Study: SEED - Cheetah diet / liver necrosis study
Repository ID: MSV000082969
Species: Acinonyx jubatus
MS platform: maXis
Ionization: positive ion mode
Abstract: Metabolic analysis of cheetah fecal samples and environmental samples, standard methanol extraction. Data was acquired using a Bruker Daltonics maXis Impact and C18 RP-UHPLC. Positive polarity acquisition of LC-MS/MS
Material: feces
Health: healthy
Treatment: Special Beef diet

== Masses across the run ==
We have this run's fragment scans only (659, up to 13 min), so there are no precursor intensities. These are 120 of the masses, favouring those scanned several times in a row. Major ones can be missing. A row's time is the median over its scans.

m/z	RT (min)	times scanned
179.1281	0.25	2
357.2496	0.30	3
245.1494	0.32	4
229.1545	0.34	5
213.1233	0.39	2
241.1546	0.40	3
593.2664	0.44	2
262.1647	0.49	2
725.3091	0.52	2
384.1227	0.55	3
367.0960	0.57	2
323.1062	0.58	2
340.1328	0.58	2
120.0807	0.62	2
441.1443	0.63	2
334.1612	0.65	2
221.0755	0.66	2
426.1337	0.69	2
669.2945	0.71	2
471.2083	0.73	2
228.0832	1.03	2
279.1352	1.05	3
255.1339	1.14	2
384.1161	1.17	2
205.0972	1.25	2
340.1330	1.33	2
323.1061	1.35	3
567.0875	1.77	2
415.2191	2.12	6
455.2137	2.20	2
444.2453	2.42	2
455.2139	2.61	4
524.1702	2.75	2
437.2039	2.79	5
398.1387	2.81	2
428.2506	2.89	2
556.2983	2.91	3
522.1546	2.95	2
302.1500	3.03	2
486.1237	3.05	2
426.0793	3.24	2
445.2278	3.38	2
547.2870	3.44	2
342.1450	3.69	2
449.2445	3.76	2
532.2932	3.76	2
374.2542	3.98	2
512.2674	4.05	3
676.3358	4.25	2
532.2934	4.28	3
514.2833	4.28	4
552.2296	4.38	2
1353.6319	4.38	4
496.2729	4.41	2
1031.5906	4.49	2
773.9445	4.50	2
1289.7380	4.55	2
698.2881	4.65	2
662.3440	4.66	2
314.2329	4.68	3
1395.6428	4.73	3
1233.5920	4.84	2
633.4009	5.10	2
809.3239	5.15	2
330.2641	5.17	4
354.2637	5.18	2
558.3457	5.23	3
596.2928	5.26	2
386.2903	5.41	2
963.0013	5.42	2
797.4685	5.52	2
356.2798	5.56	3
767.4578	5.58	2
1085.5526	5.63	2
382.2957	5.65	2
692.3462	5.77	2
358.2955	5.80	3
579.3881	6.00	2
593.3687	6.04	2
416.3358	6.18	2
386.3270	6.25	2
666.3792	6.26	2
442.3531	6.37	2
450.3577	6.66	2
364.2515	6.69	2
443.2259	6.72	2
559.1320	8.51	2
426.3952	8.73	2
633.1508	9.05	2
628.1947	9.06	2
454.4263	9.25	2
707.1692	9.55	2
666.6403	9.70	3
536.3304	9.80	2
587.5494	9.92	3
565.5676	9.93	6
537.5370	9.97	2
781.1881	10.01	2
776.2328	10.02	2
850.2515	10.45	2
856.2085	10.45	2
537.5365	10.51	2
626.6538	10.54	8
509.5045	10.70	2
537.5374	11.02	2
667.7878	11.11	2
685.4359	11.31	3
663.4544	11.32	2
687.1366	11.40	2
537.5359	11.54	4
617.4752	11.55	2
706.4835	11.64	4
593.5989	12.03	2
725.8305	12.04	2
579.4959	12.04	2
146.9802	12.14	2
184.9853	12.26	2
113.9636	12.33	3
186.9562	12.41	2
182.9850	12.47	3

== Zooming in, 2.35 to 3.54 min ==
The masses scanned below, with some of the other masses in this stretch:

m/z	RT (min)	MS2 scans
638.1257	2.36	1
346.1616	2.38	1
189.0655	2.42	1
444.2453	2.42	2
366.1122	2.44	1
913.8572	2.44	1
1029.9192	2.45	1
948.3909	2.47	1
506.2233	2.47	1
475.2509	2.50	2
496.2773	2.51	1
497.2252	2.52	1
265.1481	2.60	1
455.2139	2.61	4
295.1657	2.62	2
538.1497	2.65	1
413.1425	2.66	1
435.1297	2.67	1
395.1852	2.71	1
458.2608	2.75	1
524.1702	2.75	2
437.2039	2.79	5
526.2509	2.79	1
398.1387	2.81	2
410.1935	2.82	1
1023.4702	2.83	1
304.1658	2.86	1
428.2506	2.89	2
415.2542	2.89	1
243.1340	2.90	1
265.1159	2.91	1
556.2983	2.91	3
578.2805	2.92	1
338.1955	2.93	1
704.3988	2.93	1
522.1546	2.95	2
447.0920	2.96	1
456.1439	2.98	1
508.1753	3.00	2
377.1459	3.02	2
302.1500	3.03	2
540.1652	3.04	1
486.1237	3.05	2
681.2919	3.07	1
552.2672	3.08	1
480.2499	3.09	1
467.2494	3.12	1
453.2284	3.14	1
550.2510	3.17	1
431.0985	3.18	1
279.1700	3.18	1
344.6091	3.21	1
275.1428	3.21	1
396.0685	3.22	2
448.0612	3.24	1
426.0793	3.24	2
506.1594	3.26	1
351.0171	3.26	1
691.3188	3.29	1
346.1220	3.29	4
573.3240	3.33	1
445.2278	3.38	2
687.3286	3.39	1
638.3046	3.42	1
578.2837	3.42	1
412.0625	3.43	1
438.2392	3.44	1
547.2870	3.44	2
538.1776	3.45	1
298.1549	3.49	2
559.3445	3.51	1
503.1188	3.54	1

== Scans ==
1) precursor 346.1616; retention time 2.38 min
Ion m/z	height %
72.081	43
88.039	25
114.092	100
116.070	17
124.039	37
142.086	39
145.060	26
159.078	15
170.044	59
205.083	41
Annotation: C14H24N3O7+; most likely C14H23N3O7 as [M+H]+. No structure assigned.
Fragment ions:
- 159.078: C9H9N3+•
- 145.060: C5H9N2O3+
- 142.086: C7H12NO2+
- 124.039: C6H6NO2+
- 116.070: C5H10NO2+
- 114.092: C6H12NO+
- 88.039: C3H6NO2+
- 72.081: C4H10N+
Structure candidates for C14H23N3O7 [M+H]+, most likely first:
- CC(=O)NC(C(=O)NC(CC(=O)O)C(=O)NC(C)C(=O)O)C(C)C (in silico), p=0.22
- CC(=O)NC(C(=O)NC(C)C(=O)NC(CC(=O)O)C(=O)O)C(C)C, p=0.03
- other, p=0.75

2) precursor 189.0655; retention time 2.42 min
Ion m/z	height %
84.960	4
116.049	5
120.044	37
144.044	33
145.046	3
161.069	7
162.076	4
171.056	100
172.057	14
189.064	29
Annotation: C10H9N2O2+; most likely C10H8N2O2 as [M+H]+. No structure assigned.
Fragment ions:
- 189.064: C10H9N2O2+ (precursor)
- 171.056: C10H7N2O+ (loss of H2O)
- 144.044: C9H6NO+ (loss of CH3NO)
- 120.044: C7H6NO+ (loss of C3H3NO)
- 116.049: C8H6N+ (loss of C2H3NO2)

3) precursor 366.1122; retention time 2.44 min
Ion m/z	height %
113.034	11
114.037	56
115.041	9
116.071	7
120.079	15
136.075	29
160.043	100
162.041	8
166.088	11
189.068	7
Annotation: By mass alone: 113.034 C4H5N2O2+. No confident formula. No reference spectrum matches.

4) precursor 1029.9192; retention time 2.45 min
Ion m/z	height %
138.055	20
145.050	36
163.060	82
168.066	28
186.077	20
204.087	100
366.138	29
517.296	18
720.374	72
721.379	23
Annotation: By mass alone: 163.060 C6H11O5+, 138.055 C7H8NO2+. No confident formula. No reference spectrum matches.

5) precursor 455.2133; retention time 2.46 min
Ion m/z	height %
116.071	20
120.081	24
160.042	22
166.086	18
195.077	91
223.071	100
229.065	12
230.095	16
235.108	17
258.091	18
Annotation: By mass alone: 120.081 C8H10N+, 116.071 C5H10NO2+. No confident formula. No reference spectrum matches.

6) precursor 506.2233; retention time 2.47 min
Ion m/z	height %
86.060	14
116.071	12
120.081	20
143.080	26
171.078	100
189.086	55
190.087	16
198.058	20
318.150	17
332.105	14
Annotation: By mass alone: 120.081 C8H10N+, 116.071 C5H10NO2+, 86.060 C4H8NO+. No confident formula. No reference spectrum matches.

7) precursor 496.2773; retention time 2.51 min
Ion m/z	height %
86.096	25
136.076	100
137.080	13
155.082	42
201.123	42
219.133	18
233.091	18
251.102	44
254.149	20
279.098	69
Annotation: By mass alone: 155.082 C7H11N2O2+, 136.076 C8H10NO+, 86.096 C5H12N+. Candidate ion formulas, none certain: C23H38N5O7+, score 0.09. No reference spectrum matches.

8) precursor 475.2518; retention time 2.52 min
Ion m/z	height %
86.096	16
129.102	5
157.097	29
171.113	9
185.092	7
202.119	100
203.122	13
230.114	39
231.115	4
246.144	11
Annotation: Tentative composition C19H35N6O8+.
Fragment ions:
- 230.114: C9H16N3O4+
- 202.119: C8H16N3O3+
- 185.092: C8H13N2O3+
- 171.113: C8H15N2O2+
- 157.097: C7H13N2O2+
- 129.102: C6H13N2O+
- 86.096: C5H12N+

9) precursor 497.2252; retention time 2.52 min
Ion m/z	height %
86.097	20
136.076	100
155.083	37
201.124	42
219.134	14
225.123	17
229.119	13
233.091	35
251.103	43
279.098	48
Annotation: C22H33N4O9+; most likely C22H32N4O9 as [M+H]+. No structure assigned.
Fragment ions:
- 279.098: C13H15N2O5+
- 251.103: C12H15N2O4+
- 233.091: C12H13N2O3+
- 229.119: C10H17N2O4+
- 225.123: C11H17N2O3+
- 219.134: C9H19N2O4+
- 136.076: C8H10NO+
- 86.097: C5H12N+

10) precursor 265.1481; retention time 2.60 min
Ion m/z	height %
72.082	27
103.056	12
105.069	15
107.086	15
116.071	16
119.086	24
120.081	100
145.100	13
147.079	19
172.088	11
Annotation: By mass alone: 120.081 C8H10N+. No confident formula. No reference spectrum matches.

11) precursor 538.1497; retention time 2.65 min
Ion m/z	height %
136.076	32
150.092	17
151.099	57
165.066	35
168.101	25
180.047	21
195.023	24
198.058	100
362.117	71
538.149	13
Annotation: Tentative composition C23H28N3O10S+.
Fragment ions:
- 538.149: C23H28N3O10S+ (precursor)
- 362.117: C17H20N3O4S+
- 198.058: C9H12NO2S+
- 180.047: C9H10NOS+
- 168.101: C9H14NO2+
- 165.066: C8H9N2O2+
- 151.099: C9H13NO+•
- 150.092: C9H12NO+
- 136.076: C8H10NO+

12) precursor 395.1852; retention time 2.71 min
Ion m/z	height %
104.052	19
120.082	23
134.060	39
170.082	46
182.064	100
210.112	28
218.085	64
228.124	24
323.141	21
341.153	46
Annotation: Mass differences fit 3 H2O to 341.153. By mass alone: 170.082 C8H12NO3+. Candidate ion formulas, none certain: C16H31N2O7S+, score 0.11. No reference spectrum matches.

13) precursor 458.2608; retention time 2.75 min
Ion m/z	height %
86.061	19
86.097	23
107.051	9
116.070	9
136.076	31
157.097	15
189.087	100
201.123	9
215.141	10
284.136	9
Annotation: Tentative composition C20H36N5O7+.
Fragment ions:
- 201.123: C9H17N2O3+
- 189.087: C7H13N2O4+
- 157.097: C7H13N2O2+
- 136.076: C8H10NO+
- 116.070: C5H10NO2+
- 86.097: C5H12N+
- 86.061: C4H8NO+

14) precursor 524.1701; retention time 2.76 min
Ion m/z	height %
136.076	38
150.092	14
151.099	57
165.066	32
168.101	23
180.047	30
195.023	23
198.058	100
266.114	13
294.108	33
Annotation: Tentative composition C23H30N3O9S+.
Fragment ions:
- 294.108: C13H16N3O5+
- 266.114: C12H16N3O4+
- 198.058: C9H12NO2S+
- 180.047: C9H10NOS+
- 168.101: C9H14NO2+
- 165.066: C8H9N2O2+
- 151.099: C9H13NO+•
- 150.092: C9H12NO+
- 136.076: C8H10NO+

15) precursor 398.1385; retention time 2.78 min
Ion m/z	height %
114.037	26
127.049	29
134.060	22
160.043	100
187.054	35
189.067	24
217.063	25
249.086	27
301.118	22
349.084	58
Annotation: Tentative composition C17H24N3O6S+.
Fragment ions:
- 349.084: C16H17N2O5S+
- 301.118: C16H17N2O4+
- 249.086: C12H13N2O4+
- 160.043: C6H10NO2S+
- 134.060: C8H8NO+
- 127.049: C5H7N2O2+
- 114.037: C5H8NS+

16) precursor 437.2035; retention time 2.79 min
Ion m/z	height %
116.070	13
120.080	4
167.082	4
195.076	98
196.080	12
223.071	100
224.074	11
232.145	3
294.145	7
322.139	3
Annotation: Tentative composition C20H29N4O7+.
Fragment ions:
- 294.145: C14H20N3O4+
- 223.071: C10H11N2O4+
- 195.076: C9H11N2O3+
- 120.080: C8H10N+
- 116.070: C5H10NO2+

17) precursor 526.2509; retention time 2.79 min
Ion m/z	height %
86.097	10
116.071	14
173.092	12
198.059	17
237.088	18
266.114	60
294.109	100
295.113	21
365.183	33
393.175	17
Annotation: By mass alone: 116.071 C5H10NO2+, 86.097 C5H12N+. No confident formula. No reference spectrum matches.

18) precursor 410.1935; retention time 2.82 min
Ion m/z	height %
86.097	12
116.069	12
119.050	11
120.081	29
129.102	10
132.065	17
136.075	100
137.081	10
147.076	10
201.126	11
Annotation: By mass alone: 132.065 C5H10NO3+, 120.081 C8H10N+, 86.097 C5H12N+. No confident formula. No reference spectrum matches. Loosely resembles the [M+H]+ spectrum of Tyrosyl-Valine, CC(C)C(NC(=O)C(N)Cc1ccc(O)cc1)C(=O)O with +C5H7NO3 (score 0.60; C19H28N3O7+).

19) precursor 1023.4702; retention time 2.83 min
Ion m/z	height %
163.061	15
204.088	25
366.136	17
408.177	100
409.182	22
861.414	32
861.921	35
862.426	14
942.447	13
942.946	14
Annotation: Mass differences fit C6H10O5 to 861.414. No confident formula. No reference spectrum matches.

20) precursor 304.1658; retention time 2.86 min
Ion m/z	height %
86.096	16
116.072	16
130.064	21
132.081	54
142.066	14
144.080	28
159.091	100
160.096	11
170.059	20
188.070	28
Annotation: [M+H]+ of C16H21N3O3; a weak lead is tryptophylvaline, CC(C)C(NC(=O)C(N)Cc1c[nH]c2ccccc12)C(=O)O or something close to it.
Fragment ions:
- 188.070: C11H10NO2+
- 170.059: C11H8NO+
- 159.091: C10H11N2+
- 144.080: C10H10N+
- 142.066: C10H8N+
- 132.081: C9H10N+
- 130.064: C9H8N+
- 86.096: C5H12N+

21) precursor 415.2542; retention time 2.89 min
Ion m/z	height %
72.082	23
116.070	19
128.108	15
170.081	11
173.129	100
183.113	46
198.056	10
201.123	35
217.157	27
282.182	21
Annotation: C19H35N4O6+; most likely C19H34N4O6 as [M+H]+. No structure assigned.
Fragment ions:
- 282.182: C14H24N3O3+
- 217.157: C13H19N3+•
- 201.123: C9H17N2O3+
- 183.113: C9H15N2O2+
- 173.129: C8H17N2O2+
- 170.081: C8H12NO3+
- 72.082: C4H10N+
Structure candidates for C19H34N4O6 [M+H]+, most likely first:
- CC(C)CC(N)C(=O)NC(CO)C(=O)NC(C(=O)N1CCCC1C(=O)O)C(C)C (in silico), p=0.09
- CCC(C)C(N)C(=O)NC(CO)C(=O)NC(C(=O)N1CCCC1C(=O)O)C(C)C (in silico), p=0.05
- other, p=0.86

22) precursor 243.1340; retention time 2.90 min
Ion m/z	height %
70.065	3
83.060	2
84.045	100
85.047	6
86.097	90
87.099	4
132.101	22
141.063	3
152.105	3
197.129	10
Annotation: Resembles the [M+H]+ spectrum of Pyroglutamylvaline (CC(C)C(NC(=O)C1CCC(=O)N1)C(=O)O, m/z 229.1183); the precursor differs by +CH2. That gives C11H18N2O4 ([M+H]+). Probably one more CH2 (methylated form or homolog); the site is not known. The formula is firmer than the structure.
Fragment ions:
- 197.129: C10H17N2O2+ (loss of CH2O2)
- 132.101: C6H14NO2+
- 86.097: C5H12N+
- 84.045: C4H6NO+
- 70.065: C4H8N+

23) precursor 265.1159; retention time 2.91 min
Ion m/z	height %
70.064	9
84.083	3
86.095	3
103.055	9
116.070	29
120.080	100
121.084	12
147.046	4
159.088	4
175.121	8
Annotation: Comes out with scan 22, and together they fit one molecule, C11H18N2O4, as [M+H]+ there and [M+Na]+ here. The ion is then C11H18N2NaO4+.
Fragment ions:
- 175.121: C9H16N2Na+ (loss of C2H2O4)
- 159.088: C8H12N2Na+
- 120.080: C8H10N+
- 116.070: C5H10NO2+
- 103.055: C8H7+
- 70.064: C4H8N+

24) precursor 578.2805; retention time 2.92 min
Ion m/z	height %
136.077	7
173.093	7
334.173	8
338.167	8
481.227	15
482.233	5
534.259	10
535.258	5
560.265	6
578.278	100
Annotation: C25H41N5NaO9+; most likely C25H41N5O9 as [M+Na]+. No structure assigned. Another ion of the same compound would help confirm this.
Fragment ions:
- 578.278: C25H41N5NaO9+ (precursor)
- 173.093: C10H14NaO+

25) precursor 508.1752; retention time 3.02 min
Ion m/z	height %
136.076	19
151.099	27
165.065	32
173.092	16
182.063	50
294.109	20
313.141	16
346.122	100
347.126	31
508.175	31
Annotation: Tentative composition C23H30N3O8S+.
Fragment ions:
- 508.175: C23H30N3O8S+ (precursor)
- 346.122: C17H20N3O3S+
- 294.109: C13H16N3O5+
- 182.063: C9H12NOS+
- 173.092: C7H13N2O3+
- 165.065: C8H9N2O2+
- 151.099: C9H13NO+•
- 136.076: C8H10NO+
Structure candidates for C23H29N3O8S [M+H]+, most likely first:
- COc1cc2[nH]c(SCc3ncc(C)c(OC)c3C)nc2cc1OC1OC(CO)C(O)C(O)C1O (in silico), p=0.11
- other, p=0.89

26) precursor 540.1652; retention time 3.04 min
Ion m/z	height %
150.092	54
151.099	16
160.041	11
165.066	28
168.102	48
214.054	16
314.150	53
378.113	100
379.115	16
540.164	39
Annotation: Mass differences fit C6H10O5 to 378.113. By mass alone: 168.102 C9H14NO2+, 150.092 C9H12NO+. No confident formula. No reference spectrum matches.

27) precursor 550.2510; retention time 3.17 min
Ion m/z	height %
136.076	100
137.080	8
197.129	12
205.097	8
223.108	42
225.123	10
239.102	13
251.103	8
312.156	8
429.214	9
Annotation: C25H36N5O9+; most likely C25H35N5O9 as [M+H]+. No structure assigned.
Fragment ions:
- 429.214: C22H29N4O5+
- 312.156: C14H22N3O5+
- 251.103: C12H15N2O4+
- 239.102: C11H15N2O4+
- 225.123: C11H17N2O3+
- 223.108: C11H15N2O3+
- 205.097: C11H13N2O2+
- 197.129: C10H17N2O2+
- 136.076: C8H10NO+
Structure candidates for C25H35N5O9 [M+H]+, most likely first:
- CC(C)CC(NC(=O)C1CCC(=O)N1)C(=O)NC(CO)C(=O)NC(Cc1ccc(O)cc1)C(=O)NCC(=O)O (in silico), p=0.12
- CCC(C)C(NC(=O)C1CCC(=O)N1)C(=O)NC(CO)C(=O)NC(Cc1ccc(O)cc1)C(=O)NCC(=O)O (in silico), p=0.04
- other, p=0.84

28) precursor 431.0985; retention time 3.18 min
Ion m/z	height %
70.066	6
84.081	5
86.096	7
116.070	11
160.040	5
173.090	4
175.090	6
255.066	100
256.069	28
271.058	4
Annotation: Mass differences fit C6H8O6 to 255.066. By mass alone: 86.096 C5H12N+. No confident formula. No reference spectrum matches.

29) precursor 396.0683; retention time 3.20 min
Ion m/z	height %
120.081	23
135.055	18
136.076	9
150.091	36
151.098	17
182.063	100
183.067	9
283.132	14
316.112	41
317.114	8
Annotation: C16H18N3O5S2+; most likely C16H17N3O5S2 as [M+H]+. No structure assigned.
Fragment ions:
- 316.112: C16H18N3O2S+ (loss of SO3)
- 283.132: C16H17N3O2+•
- 182.063: C9H12NOS+
- 151.098: C9H13NO+•
- 150.091: C9H12NO+
- 136.076: C8H10NO+
- 135.055: C7H7N2O+
- 120.081: C8H10N+
Structure candidates for C16H17N3O5S2 [M+H]+, most likely first:
- COc1c(C)cnc(CSc2nc3ccc(OS(=O)(=O)O)cc3[nH]2)c1C (in silico), p=0.22
- other, p=0.78

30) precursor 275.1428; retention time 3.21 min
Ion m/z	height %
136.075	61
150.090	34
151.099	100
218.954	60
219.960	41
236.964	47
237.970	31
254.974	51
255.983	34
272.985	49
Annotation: No confident formula. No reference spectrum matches.

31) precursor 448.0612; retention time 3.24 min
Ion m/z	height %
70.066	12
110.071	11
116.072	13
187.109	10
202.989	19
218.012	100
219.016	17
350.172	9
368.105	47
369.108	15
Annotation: C17H19N3NaO6S2+; most likely C17H19N3O6S2 as [M+Na]+. No structure assigned.
Fragment ions:
- 368.105: C17H19N3NaO3S+ (loss of SO3)
- 218.012: C7H8NO5S+
- 202.989: C7H4N2NaO2S+
- 187.109: C11H16NaO+
- 110.071: C5H8N3+
- 70.066: C4H8N+

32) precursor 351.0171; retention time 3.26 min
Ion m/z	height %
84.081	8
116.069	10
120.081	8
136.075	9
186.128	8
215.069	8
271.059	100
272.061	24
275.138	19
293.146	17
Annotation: Tentative composition C15H11O8S+.
Fragment ions:
- 271.059: C15H11O5+ (loss of SO3)
- 215.069: C13H11O3+

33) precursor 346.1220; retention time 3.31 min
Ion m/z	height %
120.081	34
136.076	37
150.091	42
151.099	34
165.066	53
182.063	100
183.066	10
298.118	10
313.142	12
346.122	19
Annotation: The ion is C17H20N3O3S+. Class: Benzimidazoles.
Fragment ions:
- 346.122: C17H20N3O3S+ (precursor)
- 313.142: C17H19N3O3+•
- 298.118: C16H16N3O3+ (loss of CH4S)
- 182.063: C9H12NOS+
- 165.066: C8H9N2O2+
- 151.099: C9H13NO+•
- 150.091: C9H12NO+
- 136.076: C8H10NO+
- 120.081: C8H10N+

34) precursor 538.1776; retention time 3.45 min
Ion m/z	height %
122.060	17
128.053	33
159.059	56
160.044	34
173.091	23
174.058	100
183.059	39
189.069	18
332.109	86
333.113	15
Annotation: C23H32N5O6S2+; most likely C23H31N5O6S2 as [M+H]+. No structure assigned.
Fragment ions:
- 183.059: C8H11N2OS+
- 174.058: C7H12NO2S+
- 173.091: C7H13N2O3+
- 159.059: C6H11N2OS+
- 128.053: C6H10NS+
- 122.060: C7H8NO+
Structure candidates for C23H31N5O6S2 [M+H]+, most likely first:
- CC1(C)SC(CNC(=O)C2N3C(=O)C(NC(=O)C(N)c4ccc(O)cc4)C3SC2(C)C)NC1C(=O)O (in silico), p=0.23
- other, p=0.77

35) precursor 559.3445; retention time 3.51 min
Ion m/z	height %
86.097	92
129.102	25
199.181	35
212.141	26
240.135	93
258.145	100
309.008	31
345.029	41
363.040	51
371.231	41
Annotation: C25H47N6O8+; most likely C25H46N6O8 as [M+H]+. No structure assigned.
Fragment ions:
- 371.231: C22H31N2O3+
- 258.145: C11H20N3O4+
- 240.135: C11H18N3O3+
- 199.181: C11H23N2O+
- 129.102: C6H13N2O+
- 86.097: C5H12N+

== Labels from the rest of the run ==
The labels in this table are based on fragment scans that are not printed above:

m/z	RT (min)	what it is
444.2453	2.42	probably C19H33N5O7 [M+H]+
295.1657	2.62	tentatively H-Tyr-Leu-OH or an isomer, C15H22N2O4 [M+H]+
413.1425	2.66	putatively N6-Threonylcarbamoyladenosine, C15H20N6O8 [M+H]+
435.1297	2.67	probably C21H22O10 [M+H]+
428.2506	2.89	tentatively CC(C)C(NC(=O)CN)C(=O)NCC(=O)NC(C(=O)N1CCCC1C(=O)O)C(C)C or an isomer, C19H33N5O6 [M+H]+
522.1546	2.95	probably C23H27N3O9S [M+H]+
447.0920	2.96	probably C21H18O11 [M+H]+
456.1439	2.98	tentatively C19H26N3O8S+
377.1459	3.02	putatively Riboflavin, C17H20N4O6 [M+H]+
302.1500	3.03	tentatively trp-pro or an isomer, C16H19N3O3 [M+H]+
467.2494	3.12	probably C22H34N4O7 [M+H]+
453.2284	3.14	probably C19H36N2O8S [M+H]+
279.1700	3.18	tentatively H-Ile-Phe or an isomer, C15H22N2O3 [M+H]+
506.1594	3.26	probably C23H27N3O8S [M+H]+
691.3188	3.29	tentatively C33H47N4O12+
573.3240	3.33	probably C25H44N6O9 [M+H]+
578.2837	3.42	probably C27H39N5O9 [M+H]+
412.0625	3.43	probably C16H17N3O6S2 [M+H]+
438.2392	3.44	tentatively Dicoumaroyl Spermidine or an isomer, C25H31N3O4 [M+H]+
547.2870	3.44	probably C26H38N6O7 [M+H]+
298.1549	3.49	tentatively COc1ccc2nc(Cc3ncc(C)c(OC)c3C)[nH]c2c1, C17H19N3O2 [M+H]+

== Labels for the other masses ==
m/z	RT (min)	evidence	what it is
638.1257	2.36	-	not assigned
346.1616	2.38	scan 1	probably C14H23N3O7 [M+H]+
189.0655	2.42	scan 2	probably C10H8N2O2 [M+H]+
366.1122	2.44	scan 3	not assigned
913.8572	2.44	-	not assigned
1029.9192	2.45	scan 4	not assigned
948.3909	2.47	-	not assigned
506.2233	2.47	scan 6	not assigned
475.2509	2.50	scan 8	tentatively C19H35N6O8+
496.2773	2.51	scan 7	not assigned
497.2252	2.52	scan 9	probably C22H32N4O9 [M+H]+
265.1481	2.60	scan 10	not assigned
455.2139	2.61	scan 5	not assigned
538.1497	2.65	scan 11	tentatively C23H28N3O10S+
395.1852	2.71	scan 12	not assigned
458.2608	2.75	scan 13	tentatively C20H36N5O7+
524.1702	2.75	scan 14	tentatively C23H30N3O9S+
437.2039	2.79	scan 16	tentatively C20H29N4O7+
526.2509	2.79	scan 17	not assigned
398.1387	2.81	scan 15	tentatively C17H24N3O6S+
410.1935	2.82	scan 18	not assigned
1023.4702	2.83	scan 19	not assigned
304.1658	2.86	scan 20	tentatively tryptophylvaline or an isomer, C16H21N3O3 [M+H]+
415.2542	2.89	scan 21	probably C19H34N4O6 [M+H]+
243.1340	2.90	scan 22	probably C11H18N2O4 [M+H]+
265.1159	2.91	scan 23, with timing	probably [M+Na]+ of the molecule that gives 243.1340 (C11H18N2O4)
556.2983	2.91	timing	probably [M+H]+ of the molecule that gives 578.2805 (C25H41N5O9)
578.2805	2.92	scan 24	probably C25H41N5O9 [M+Na]+
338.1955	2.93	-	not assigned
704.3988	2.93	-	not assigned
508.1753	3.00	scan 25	tentatively C23H30N3O8S+
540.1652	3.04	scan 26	not assigned
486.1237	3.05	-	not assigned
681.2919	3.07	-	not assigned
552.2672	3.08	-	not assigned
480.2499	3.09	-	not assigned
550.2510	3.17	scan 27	probably C25H35N5O9 [M+H]+
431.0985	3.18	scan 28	not assigned
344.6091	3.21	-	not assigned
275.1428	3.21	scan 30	not assigned
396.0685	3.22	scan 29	probably C16H17N3O5S2 [M+H]+
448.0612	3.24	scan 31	probably C17H19N3O6S2 [M+Na]+
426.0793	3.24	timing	probably [M+H]+ of the molecule that gives 448.0612 (C17H19N3O6S2)
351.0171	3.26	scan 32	tentatively C15H11O8S+
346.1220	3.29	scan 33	C17H20N3O3S+
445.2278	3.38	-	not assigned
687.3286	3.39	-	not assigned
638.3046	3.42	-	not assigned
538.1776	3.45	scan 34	probably C23H31N5O6S2 [M+H]+
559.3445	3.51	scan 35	probably C25H46N6O8 [M+H]+
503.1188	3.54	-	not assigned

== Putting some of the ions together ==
- At 2.90 min, 2 masses probably come from one molecule, C11H18N2O4: 243.1340 [M+H]+ and 265.1159 [M+Na]+.
- At 2.92 min, 2 masses probably come from one molecule, C25H41N5O9: 578.2805 [M+Na]+ and 556.2983 [M+H]+.
- At 3.24 min, 2 masses probably come from one molecule, C17H19N3O6S2: 448.0612 [M+Na]+ and 426.0793 [M+H]+.